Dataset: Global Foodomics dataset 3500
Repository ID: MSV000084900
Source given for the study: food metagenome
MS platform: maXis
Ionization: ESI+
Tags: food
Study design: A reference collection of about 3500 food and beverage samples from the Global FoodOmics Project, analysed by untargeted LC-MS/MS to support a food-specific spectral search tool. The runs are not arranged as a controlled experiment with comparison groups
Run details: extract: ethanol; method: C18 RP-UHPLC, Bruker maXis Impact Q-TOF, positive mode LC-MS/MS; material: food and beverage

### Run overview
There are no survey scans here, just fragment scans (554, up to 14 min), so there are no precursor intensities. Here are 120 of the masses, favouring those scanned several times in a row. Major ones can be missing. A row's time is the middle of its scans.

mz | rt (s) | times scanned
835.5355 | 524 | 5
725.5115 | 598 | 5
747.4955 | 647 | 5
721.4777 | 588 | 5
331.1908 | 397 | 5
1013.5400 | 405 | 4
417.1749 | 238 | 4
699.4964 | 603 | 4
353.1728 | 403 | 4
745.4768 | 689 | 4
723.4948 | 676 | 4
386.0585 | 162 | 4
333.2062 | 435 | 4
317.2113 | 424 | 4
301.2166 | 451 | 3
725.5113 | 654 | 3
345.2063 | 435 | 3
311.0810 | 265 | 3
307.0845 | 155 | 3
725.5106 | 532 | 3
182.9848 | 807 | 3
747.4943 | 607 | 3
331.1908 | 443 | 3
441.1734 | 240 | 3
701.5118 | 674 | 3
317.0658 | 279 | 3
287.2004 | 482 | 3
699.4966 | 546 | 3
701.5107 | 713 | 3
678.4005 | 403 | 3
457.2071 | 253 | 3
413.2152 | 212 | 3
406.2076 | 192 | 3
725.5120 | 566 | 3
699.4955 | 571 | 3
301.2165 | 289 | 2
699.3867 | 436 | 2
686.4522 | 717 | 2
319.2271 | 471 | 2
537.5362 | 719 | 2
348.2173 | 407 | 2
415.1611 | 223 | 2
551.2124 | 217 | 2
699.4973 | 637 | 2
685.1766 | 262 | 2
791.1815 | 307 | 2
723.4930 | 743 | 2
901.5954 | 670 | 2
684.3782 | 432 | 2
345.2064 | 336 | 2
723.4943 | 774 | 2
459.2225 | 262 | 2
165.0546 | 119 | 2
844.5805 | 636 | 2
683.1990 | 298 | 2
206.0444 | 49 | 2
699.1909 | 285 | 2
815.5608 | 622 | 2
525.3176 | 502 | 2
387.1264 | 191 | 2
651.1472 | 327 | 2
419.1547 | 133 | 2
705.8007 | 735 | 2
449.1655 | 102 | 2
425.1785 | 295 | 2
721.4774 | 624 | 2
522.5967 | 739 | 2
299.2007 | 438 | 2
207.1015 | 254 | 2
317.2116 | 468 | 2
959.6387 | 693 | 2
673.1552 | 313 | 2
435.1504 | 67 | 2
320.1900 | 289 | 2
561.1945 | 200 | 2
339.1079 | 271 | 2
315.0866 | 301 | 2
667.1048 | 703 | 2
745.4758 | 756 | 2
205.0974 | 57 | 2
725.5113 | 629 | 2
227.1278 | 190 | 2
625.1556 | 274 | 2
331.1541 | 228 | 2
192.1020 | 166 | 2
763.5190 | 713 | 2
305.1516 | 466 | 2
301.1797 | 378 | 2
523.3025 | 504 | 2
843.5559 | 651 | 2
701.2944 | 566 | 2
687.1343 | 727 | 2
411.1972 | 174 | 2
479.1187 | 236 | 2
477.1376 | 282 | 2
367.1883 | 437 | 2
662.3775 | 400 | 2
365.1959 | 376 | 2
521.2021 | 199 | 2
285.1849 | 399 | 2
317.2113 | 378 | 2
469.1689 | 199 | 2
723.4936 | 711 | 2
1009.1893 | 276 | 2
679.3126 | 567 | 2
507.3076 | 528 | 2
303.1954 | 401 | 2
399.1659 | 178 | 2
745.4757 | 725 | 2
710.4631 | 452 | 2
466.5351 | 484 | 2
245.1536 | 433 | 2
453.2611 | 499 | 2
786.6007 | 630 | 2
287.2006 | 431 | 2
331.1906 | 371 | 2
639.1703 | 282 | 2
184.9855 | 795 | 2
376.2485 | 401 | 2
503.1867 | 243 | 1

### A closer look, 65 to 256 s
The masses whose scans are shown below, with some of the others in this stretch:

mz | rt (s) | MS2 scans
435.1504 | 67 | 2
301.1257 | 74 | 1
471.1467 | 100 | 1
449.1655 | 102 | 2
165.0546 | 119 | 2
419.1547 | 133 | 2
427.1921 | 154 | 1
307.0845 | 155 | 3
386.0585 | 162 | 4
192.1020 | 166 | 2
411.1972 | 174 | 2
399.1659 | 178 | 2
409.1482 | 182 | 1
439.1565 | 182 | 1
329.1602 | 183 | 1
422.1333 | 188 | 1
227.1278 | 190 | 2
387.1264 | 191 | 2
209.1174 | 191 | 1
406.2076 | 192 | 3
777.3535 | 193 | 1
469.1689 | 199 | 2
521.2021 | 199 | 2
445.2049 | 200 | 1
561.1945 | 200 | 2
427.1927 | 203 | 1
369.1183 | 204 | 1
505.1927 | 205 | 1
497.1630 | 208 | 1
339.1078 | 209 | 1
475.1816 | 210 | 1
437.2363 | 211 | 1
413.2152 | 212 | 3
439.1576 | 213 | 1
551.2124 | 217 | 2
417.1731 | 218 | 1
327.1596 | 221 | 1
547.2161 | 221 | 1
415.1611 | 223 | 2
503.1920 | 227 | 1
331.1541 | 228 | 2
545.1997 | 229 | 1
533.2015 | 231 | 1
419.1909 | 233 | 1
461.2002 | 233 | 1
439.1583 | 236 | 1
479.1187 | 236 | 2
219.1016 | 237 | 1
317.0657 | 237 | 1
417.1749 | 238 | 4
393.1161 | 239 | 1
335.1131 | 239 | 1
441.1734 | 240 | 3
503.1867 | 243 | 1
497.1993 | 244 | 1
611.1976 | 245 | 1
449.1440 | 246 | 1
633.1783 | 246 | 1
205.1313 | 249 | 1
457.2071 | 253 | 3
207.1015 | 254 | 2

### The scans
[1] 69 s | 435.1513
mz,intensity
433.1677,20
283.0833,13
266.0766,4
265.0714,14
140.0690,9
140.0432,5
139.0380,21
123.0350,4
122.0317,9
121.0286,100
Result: Ranked ion formulas (unconfirmed): C19H23N4O8+ 0.64. Top candidate: [M+H]+ of C19H22N4O8. Under C19H23N4O8+: peaks explained: 283.0833 C14H11N4O3+, 265.0714 C13H13O6+, 121.0286 C7H5O2+. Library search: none.

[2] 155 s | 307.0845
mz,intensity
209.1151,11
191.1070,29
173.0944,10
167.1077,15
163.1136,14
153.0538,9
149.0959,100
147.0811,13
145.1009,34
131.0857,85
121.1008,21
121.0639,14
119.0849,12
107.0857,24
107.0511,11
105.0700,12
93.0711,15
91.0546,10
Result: Ion formula probably C12H19O7S+. Confidence 0.55.
Structure candidates for C12H18O7S [M+H]+, most likely first: Sulfo jasmonate, O=C(O)CC1CCC(=O)C1CC=CCCOS(=O)(=O)O: 0.23; CC(C=CCC1C(=O)CCC1CC(=O)O)OS(=O)(=O)O: 0.06; other: 0.71
Peak formulas, by exact mass: m/z 91.0546 C7H7+; m/z 105.0700 C8H9+; m/z 107.0857 C8H11+; m/z 119.0849 C9H11+; m/z 121.0639 C8H9O+; m/z 121.1008 C9H13+; m/z 131.0857 C10H11+; m/z 145.1009 C11H13+; m/z 147.0811 C10H11O+; m/z 149.0959 C10H13O+; m/z 153.0538 C8H9O3+; m/z 167.1077 C10H15O2+

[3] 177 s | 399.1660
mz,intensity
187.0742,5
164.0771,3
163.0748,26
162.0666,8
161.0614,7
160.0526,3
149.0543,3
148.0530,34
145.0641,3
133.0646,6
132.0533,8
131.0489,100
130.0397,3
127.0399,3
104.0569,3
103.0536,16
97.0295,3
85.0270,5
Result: Ion formula probably C19H27O9+. A better scan would help confirm this. Confidence 0.86.
Structure candidates for C19H28O10 [M+H-H2O]+, most likely first: COc1cc(C=CCO)ccc1OC(CO)COC1OC(CO)C(O)C(O)C1O: 0.11; COc1cc(C=CCOC(CO)COC2OC(CO)C(O)C(O)C2O)ccc1O: 0.04; other: 0.85
Peak formulas, by exact mass: m/z 103.0536 C8H7+; m/z 131.0489 C9H7O+; m/z 133.0646 C9H9O+; m/z 163.0748 C10H11O2+

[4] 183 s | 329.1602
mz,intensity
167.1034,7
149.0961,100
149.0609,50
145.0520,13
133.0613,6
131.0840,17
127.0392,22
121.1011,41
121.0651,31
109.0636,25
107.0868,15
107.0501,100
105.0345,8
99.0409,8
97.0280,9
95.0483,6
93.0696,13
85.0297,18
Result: Precursor loses C6H12O6 to 149.0961. By mass alone: 149.0961 C10H13O+, 127.0392 C6H7O3+, 121.1011 C9H13+, 121.0651 C8H9O+, 93.0696 C7H9+. No confident formula. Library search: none.

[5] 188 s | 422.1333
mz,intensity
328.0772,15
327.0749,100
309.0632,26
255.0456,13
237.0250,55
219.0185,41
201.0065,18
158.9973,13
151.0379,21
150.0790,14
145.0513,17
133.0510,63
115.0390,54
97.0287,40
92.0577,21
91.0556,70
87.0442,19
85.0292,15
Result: By mass alone: 145.0513 C7H5N4+, 133.0510 C6H5N4+, 115.0390 C5H7O3+, 97.0287 C5H5O2+, 87.0442 C4H7O2+. No confident formula. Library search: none.

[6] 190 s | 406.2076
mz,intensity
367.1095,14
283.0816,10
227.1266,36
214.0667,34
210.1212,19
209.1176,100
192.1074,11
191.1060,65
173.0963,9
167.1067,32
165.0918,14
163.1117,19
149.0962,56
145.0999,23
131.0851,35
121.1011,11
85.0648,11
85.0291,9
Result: Tentatively 12:4+3O fatty acyl hexoside, O=C(O)CC1CCC(=O)C1CC=CCCOC1OC(CO)C(O)C(O)C1O or a related isomer (C18H28O9, [M+NH4]+). Confidence 0.70. Likely class: Fatty Acyls.
Structure candidates for C18H28O9 [M+NH4]+, most likely first: 12:4+3O fatty acyl hexoside, O=C(O)CC1CCC(=O)C1CC=CCCOC1OC(CO)C(O)C(O)C1O: 0.33; beta-Glucopyranosyl-11-hydroxyjasmonic acid, CC(C=CCC1C(=O)CCC1CC(=O)O)OC1OC(CO)C(O)C(O)C1O: 0.09; O=C(O)CC1CCC(=O)C1CC=CCCOC1C(CO)OC(O)C(O)C1O: 0.06; CC(C=CCC1C(=O)CCC1CC(=O)O)OC1(O)C(CO)OCC(O)C1O: 0.03; other: 0.49
Peak formulas, by exact mass: m/z 85.0291 C4H5O2+; m/z 85.0648 C5H9O+; m/z 121.1011 C9H13+; m/z 131.0851 C10H11+; m/z 149.0962 C10H13O+; m/z 163.1117 C11H15O+; m/z 165.0918 C10H13O2+; m/z 167.1067 C10H15O2+; m/z 173.0963 C12H13O+; m/z 191.1060 C12H15O2+; m/z 209.1176 C12H17O3+

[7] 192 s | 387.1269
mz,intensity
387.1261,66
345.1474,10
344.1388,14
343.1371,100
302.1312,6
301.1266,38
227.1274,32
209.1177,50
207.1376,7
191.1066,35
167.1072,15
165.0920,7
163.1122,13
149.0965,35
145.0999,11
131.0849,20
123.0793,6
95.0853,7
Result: Precursor loses CO2 to 343.1371, C3H2O3 to 301.1266. By mass alone: 167.1072 C10H15O2+, 163.1122 C11H15O+, 149.0965 C10H13O+, 95.0853 C7H11+. Ranked ion formulas (unconfirmed): C21H23O5S+ 0.17. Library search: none.

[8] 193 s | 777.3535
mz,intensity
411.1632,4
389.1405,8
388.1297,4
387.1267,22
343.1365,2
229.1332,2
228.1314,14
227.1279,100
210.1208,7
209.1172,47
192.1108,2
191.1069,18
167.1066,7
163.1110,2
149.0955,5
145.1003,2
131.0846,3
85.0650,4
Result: Comes out with scan 6, and together they fit one molecule, C18H28O9, as [M+NH4]+ there and [2M+H]+ here. That would make the ion C36H57O18+.
Peak formulas, by exact mass: m/z 149.0955 C10H13O+; m/z 167.1066 C10H15O2+; m/z 191.1069 C12H15O2+; m/z 209.1172 C12H17O3+; m/z 227.1279 C12H19O4+

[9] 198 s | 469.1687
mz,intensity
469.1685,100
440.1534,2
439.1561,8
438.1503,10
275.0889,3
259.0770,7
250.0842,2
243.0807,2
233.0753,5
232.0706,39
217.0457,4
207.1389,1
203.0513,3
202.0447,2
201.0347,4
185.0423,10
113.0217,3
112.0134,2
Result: Tentatively COc1cc(C=CCO)cc(OC)c1OC(CO)COC1OC(CO)C(O)C(O)C1O or a related isomer (C20H30O11, [M+Na]+). Confidence 0.63.
Peak formulas, by exact mass: m/z 113.0217 C3H6NaO3+; m/z 185.0423 C6H10NaO5+; m/z 232.0706 C11H13NaO4+•; m/z 243.0807 C18H11O+; m/z 275.0889 C13H16NaO5+; m/z 438.1503 C19H27NaO10+•; m/z 439.1561 C19H28NaO10+ loss of CH2O; m/z 469.1685 C20H30NaO11+ precursor

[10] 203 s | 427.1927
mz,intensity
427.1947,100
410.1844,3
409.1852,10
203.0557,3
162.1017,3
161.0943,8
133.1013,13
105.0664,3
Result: By mass alone: 133.1013 C10H13+, 105.0664 C3H9N2O2+. No confident formula. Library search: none.

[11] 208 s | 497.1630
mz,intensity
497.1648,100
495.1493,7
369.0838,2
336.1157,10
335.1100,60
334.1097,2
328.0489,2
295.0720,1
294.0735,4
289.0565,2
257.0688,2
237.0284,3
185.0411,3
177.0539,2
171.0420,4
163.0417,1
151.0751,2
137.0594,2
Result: Tentatively 4-Allyl-o-phenylenebis(beta-D-glucopyranoside), C=CCc1ccc(OC2OC(CO)C(O)C(O)C2O)c(OC2OC(CO)C(O)C(O)C2O)c1 or a related isomer (C21H30O12, [M+Na]+). Confidence 0.59.
Peak formulas, by exact mass: m/z 171.0420 C9H8NaO2+; m/z 335.1100 C15H20NaO7+; m/z 497.1648 C21H30NaO12+ precursor

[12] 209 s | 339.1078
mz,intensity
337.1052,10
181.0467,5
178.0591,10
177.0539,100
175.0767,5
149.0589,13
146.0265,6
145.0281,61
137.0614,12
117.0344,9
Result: Ion formula C16H19O8+; adduct and structure open. A better scan would help confirm this. Confidence 0.95.
Peak formulas, by exact mass: m/z 117.0344 C8H5O+; m/z 145.0281 C9H5O2+; m/z 149.0589 C9H9O2+; m/z 177.0539 C10H9O3+

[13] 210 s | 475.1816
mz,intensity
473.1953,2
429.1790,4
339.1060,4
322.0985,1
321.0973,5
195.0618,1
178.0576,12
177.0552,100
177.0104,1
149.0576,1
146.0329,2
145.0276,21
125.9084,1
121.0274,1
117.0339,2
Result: Elutes with scan 11, and the two masses fit one molecule, C21H30O12, as [M+Na]+ there and [M+H]+ here. That would make the ion C21H31O12+.
Peak formulas, by exact mass: m/z 145.0276 C9H5O2+; m/z 177.0552 C10H9O3+

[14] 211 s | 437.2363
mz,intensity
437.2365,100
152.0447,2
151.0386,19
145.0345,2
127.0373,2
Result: [M+Na]+ of C18H38O10, probably Nonaethylene glycol, OCCOCCOCCOCCOCCOCCOCCOCCOCCO. This ion alone may not settle the call. Confidence 0.76.
Peak formulas, by exact mass: m/z 127.0373 C4H8NaO3+; m/z 151.0386 C8H7O3+; m/z 437.2365 C18H38NaO10+ precursor

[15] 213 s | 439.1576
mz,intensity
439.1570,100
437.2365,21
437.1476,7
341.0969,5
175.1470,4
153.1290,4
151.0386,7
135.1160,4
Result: Ion formula probably C19H28NaO10+. This ion alone may not settle the call.

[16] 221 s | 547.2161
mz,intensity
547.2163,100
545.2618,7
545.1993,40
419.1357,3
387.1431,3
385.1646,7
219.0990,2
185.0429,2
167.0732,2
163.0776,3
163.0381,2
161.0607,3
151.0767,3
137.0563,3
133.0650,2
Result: Ion C26H36NaO11+, likely [M+Na]+ of C26H36O11; structure open.

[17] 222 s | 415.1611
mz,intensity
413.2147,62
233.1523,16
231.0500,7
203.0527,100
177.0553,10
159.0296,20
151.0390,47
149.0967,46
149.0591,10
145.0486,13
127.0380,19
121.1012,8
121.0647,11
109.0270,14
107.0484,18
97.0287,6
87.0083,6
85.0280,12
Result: By mass alone: 149.0967 C10H13O+, 121.1012 C9H13+, 121.0647 C8H9O+, 97.0287 C5H5O2+, 87.0083 C3H3O3+, 85.0280 C4H5O2+. No confident formula. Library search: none.

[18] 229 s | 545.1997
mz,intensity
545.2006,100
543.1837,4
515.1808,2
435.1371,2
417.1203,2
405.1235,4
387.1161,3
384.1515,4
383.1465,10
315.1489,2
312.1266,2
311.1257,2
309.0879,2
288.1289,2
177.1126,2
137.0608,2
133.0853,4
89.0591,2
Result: Ion formula probably C26H34NaO11+. A better scan would help confirm this.

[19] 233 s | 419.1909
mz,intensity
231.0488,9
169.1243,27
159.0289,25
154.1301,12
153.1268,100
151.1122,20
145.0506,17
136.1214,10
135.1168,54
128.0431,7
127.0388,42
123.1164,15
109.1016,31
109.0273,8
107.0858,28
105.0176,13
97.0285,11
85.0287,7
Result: Ion C19H31O10+, likely [M+H]+ of C19H30O10; structure open. Confidence 0.72.
Structure candidates for C19H30O10 [M+H]+, most likely first: CC(C)C1=CC(OC2OC(COC(=O)CC(=O)O)C(O)C(O)C2O)C(C)(O)CC1: 0.13; CC(C)C1=C(OC2OC(COC(=O)CC(=O)O)C(O)C(O)C2O)CC(C)(O)CC1: 0.05; other: 0.82
Peak formulas, by exact mass: m/z 85.0287 C4H5O2+; m/z 97.0285 C5H5O2+; m/z 105.0176 C3H5O4+; m/z 107.0858 C8H11+; m/z 109.1016 C8H13+; m/z 123.1164 C9H15+; m/z 127.0388 C6H7O3+; m/z 135.1168 C10H15+; m/z 151.1122 C10H15O+; m/z 153.1268 C10H17O+; m/z 159.0289 C6H7O5+

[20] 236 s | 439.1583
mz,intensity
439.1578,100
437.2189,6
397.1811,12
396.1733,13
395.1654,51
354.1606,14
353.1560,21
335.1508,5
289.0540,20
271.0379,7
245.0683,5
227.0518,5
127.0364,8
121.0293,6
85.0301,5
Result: Ion formula C19H28NaO10+; adduct and structure open. This ion alone may not settle the call.

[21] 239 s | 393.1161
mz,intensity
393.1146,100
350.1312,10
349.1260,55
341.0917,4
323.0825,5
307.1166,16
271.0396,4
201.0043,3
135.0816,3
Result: Ion formula probably C17H22NaO9+. A better scan would help confirm this. Confidence 0.75.
Peak formulas, by exact mass: m/z 307.1166 C16H19O6+ loss of CH3NaO3; m/z 349.1260 C16H22NaO7+ loss of CO2; m/z 393.1146 C17H22NaO9+ precursor

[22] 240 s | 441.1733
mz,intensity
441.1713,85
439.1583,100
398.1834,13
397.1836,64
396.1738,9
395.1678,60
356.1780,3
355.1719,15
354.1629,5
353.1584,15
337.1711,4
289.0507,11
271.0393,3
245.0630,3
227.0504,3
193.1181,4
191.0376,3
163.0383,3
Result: Ion C19H30NaO10+, likely [M+Na]+ of C19H30O10; structure open. Confidence 0.97.
Peak formulas, by exact mass: m/z 355.1719 C16H28NaO7+ loss of C3H2O3; m/z 395.1678 C18H28NaO8+ loss of CH2O2; m/z 397.1836 C18H30NaO8+ loss of CO2; m/z 441.1713 C19H30NaO10+ precursor

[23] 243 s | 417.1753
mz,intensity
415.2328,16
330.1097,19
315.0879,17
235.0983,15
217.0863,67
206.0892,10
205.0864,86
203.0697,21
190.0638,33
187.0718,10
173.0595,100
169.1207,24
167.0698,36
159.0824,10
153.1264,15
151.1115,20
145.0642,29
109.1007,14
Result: Ion formula probably C19H29O10+. A better scan would help confirm this. Confidence 0.76.
Peak formulas, by exact mass: m/z 109.1007 C8H13+; m/z 145.0642 C10H9O+; m/z 151.1115 C10H15O+; m/z 153.1264 C10H17O+; m/z 167.0698 C9H11O3+; m/z 173.0595 C11H9O2+; m/z 203.0697 C12H11O3+; m/z 205.0864 C12H13O3+; m/z 217.0863 C13H13O3+; m/z 330.1097 C18H18O6+•

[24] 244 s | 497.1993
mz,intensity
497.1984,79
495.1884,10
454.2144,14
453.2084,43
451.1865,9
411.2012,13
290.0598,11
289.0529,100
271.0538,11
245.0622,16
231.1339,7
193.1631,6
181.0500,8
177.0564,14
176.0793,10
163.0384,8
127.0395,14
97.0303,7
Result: Ion C22H34NaO11+, likely [M+Na]+ of C22H34O11; structure open. Confidence 0.94.
Peak formulas, by exact mass: m/z 127.0395 C6H7O3+; m/z 163.0384 C9H7O3+; m/z 181.0500 C9H9O4+; m/z 289.0529 C9H14NaO9+; m/z 411.2012 C21H31O8+ loss of CH3NaO3; m/z 453.2084 C21H34NaO9+ loss of CO2; m/z 497.1984 C22H34NaO11+ precursor

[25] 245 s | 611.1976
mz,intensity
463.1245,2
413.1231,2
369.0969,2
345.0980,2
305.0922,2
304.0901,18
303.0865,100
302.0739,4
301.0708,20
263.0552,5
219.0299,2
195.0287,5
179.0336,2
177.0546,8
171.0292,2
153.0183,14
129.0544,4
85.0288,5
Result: Tentatively Hesperidin, COc1ccc(C2CC(=O)c3c(O)cc(OC4OC(COC5OC(C)C(O)C(O)C5O)C(O)C(O)C4O)cc3O2)cc1O or a related isomer (C28H34O15, [M+H]+). Confidence 0.52. Likely class: Flavonoids.
Peak formulas, by exact mass: m/z 85.0288 C4H5O2+; m/z 129.0544 C6H9O3+; m/z 153.0183 C7H5O4+; m/z 177.0546 C10H9O3+; m/z 195.0287 C9H7O5+; m/z 263.0552 C13H11O6+; m/z 301.0708 C16H13O6+; m/z 303.0865 C16H15O6+

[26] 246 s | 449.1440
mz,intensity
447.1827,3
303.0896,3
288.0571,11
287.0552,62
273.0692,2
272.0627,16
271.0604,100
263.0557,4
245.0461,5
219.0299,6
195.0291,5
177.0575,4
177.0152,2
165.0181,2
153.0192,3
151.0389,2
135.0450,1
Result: Ion C22H25O10+, likely [M+H]+ of C22H24O10; structure open. Confidence 0.72.
Peak formulas, by exact mass: m/z 195.0291 C9H7O5+; m/z 263.0557 C13H11O6+; m/z 271.0604 C15H11O5+; m/z 287.0552 C15H11O6+

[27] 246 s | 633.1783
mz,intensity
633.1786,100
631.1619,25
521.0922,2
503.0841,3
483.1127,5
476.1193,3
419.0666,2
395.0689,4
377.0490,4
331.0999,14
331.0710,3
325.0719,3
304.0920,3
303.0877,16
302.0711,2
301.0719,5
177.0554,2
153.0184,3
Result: Appears at about the same time as scan 25, and the two masses fit one molecule, C28H34O15, as [M+H]+ there and [M+Na]+ here. That would make the ion C28H34NaO15+.

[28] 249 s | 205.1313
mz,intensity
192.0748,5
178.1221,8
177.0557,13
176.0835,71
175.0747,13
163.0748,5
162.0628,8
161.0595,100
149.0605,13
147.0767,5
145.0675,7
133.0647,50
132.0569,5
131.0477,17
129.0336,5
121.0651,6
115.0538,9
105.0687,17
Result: Ion formula probably C10H18N2NaO+. This spectrum alone may not be enough to confirm it. Much of the strong signal is not assigned to this ion.

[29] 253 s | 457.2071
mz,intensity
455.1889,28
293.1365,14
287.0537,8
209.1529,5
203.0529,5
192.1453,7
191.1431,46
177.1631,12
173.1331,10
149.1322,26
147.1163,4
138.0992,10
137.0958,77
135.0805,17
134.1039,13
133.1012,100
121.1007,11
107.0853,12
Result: Ion C22H33O10+, likely [M+H]+ of C22H32O10; structure open. Confidence 0.94. Likely class: Fatty Acyls.
Structure candidates for C22H32O10 [M+H]+, most likely first: CC1=CC(=O)CC(C)(C)C1C=CC(C)OC1OC(COC(=O)CC(=O)O)C(O)C(O)C1O (in silico): 0.21; other: 0.79
Peak formulas, by exact mass: m/z 107.0853 C8H11+; m/z 121.1007 C9H13+; m/z 133.1012 C10H13+; m/z 135.0805 C9H11O+; m/z 137.0958 C9H13O+; m/z 149.1322 C11H17+; m/z 173.1331 C13H17+; m/z 177.1631 C13H21+; m/z 191.1431 C13H19O+; m/z 209.1529 C13H21O2+

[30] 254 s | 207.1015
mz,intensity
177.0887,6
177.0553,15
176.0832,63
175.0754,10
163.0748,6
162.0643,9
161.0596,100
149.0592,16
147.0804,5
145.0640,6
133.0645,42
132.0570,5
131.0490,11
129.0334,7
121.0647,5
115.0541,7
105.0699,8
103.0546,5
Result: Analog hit: 3,4,5-Trimethoxycinnamic acid | COc1cc(C=CC(=O)O)cc(OC)c1OC | [M+H-H2O]+ | delta -13.9793 | +H2 -O. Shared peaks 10, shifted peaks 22. Ion formula C12H15O3+. Treat the relationship as a lead only.
Peak formulas, by exact mass: m/z 103.0546 C8H7+; m/z 105.0699 C8H9+; m/z 115.0541 C9H7+ loss of C3H8O3; m/z 121.0647 C8H9O+ loss of C4H6O2; m/z 129.0334 C9H5O+; m/z 131.0490 C9H7O+ loss of C3H8O2; m/z 133.0645 C9H9O+ loss of C3H6O2; m/z 145.0640 C10H9O+ loss of C2H6O2; m/z 147.0804 C10H11O+ loss of C2H4O2; m/z 149.0592 C9H9O2+ loss of C3H6O; m/z 161.0596 C10H9O2+ loss of C2H6O; m/z 163.0748 C10H11O2+ loss of C2H4O; m/z 175.0754 C11H11O2+ loss of CH4O; m/z 176.0832 C11H12O2+•; m/z 177.0553 C10H9O3+ loss of C2H6

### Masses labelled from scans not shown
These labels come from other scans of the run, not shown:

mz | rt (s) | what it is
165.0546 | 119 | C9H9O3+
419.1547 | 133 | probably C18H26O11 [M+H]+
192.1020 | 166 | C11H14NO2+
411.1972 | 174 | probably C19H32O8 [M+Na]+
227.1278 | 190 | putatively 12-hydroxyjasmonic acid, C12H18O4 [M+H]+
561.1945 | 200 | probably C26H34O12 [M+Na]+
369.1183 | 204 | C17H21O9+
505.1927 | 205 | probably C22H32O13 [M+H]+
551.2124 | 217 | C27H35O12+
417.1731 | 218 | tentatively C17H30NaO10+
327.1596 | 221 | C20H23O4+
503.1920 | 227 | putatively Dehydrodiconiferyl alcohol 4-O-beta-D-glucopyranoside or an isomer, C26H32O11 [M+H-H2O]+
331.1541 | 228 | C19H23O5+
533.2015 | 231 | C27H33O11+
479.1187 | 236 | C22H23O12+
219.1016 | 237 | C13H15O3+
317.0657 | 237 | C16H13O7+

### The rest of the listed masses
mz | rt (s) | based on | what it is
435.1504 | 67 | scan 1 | unassigned
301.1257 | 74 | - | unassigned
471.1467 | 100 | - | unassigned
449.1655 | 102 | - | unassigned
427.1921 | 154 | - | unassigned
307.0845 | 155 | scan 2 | tentatively C12H19O7S+
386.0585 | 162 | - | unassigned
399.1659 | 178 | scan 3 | tentatively C19H27O9+
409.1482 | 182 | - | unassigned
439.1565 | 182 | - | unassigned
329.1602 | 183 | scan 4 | unassigned
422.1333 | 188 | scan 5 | unassigned
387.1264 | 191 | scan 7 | unassigned
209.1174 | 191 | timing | probably [M+H-H2O]+ of the molecule that gives 227.1278 (putatively 12-hydroxyjasmonic acid)
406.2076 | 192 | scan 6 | tentatively 12:4+3O fatty acyl hexoside or an isomer, C18H28O9 [M+NH4]+
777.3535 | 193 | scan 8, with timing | probably [2M+H]+ of the molecule that gives 406.2076 (tentatively 12:4+3O fatty acyl hexoside or an isomer)
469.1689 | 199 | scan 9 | tentatively COc1cc(C=CCO)cc(OC)c1OC(CO)COC1OC(CO)C(O)C(O)C1O or an isomer, C20H30O11 [M+Na]+
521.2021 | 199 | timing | probably [M+H-H2O]+ of the molecule that gives 561.1945 (C26H34O12)
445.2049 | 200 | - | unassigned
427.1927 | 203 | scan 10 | unassigned
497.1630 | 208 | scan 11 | tentatively 4-Allyl-o-phenylenebis(beta-D-glucopyranoside) or an isomer, C21H30O12 [M+Na]+
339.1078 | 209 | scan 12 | probably C16H19O8+
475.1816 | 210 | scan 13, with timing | probably [M+H]+ of the molecule that gives 497.1630 (C21H30O12)
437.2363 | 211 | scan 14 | likely Nonaethylene glycol, C18H38O10 [M+Na]+, usually a lab contaminant
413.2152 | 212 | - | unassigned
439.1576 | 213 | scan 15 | tentatively C19H28NaO10+
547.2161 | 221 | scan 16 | probably C26H36O11 [M+Na]+
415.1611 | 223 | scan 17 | unassigned
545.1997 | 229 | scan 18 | tentatively C26H34NaO11+
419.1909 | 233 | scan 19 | probably C19H30O10 [M+H]+
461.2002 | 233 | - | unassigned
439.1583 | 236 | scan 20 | probably C19H28NaO10+
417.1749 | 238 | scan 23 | tentatively C19H29O10+
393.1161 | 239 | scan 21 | tentatively C17H22NaO9+
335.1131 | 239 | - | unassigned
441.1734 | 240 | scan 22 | probably C19H30O10 [M+Na]+
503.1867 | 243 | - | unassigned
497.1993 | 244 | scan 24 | probably C22H34O11 [M+Na]+
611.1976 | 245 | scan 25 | tentatively Hesperidin or an isomer, C28H34O15 [M+H]+
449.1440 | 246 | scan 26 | probably C22H24O10 [M+H]+
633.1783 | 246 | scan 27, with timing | probably [M+Na]+ of the molecule that gives 611.1976 (tentatively Hesperidin or an isomer)
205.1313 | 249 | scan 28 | tentatively C10H18N2NaO+ (the spectrum may be mixed)
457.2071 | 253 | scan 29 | probably C22H32O10 [M+H]+
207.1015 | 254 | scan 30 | C12H15O3+

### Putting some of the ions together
- At 190 s, 2 masses probably come from one molecule, putatively 12-hydroxyjasmonic acid (C12H18O4): 227.1278 [M+H]+ and 209.1174 [M+H-H2O]+.
- At 192 s, 2 masses probably come from one molecule, tentatively 12:4+3O fatty acyl hexoside or an isomer (C18H28O9): 406.2076 [M+NH4]+ and 777.3535 [2M+H]+.
- At 200 s, 2 masses probably come from one molecule, C26H34O12: 561.1945 [M+Na]+ and 521.2021 [M+H-H2O]+.
- At 208 s, 2 masses probably come from one molecule, tentatively 4-Allyl-o-phenylenebis(beta-D-glucopyranoside) or an isomer (C21H30O12): 497.1630 [M+Na]+ and 475.1816 [M+H]+.
- At 245 s, 2 masses probably come from one molecule, tentatively Hesperidin or an isomer (C28H34O15): 611.1976 [M+H]+ and 633.1783 [M+Na]+.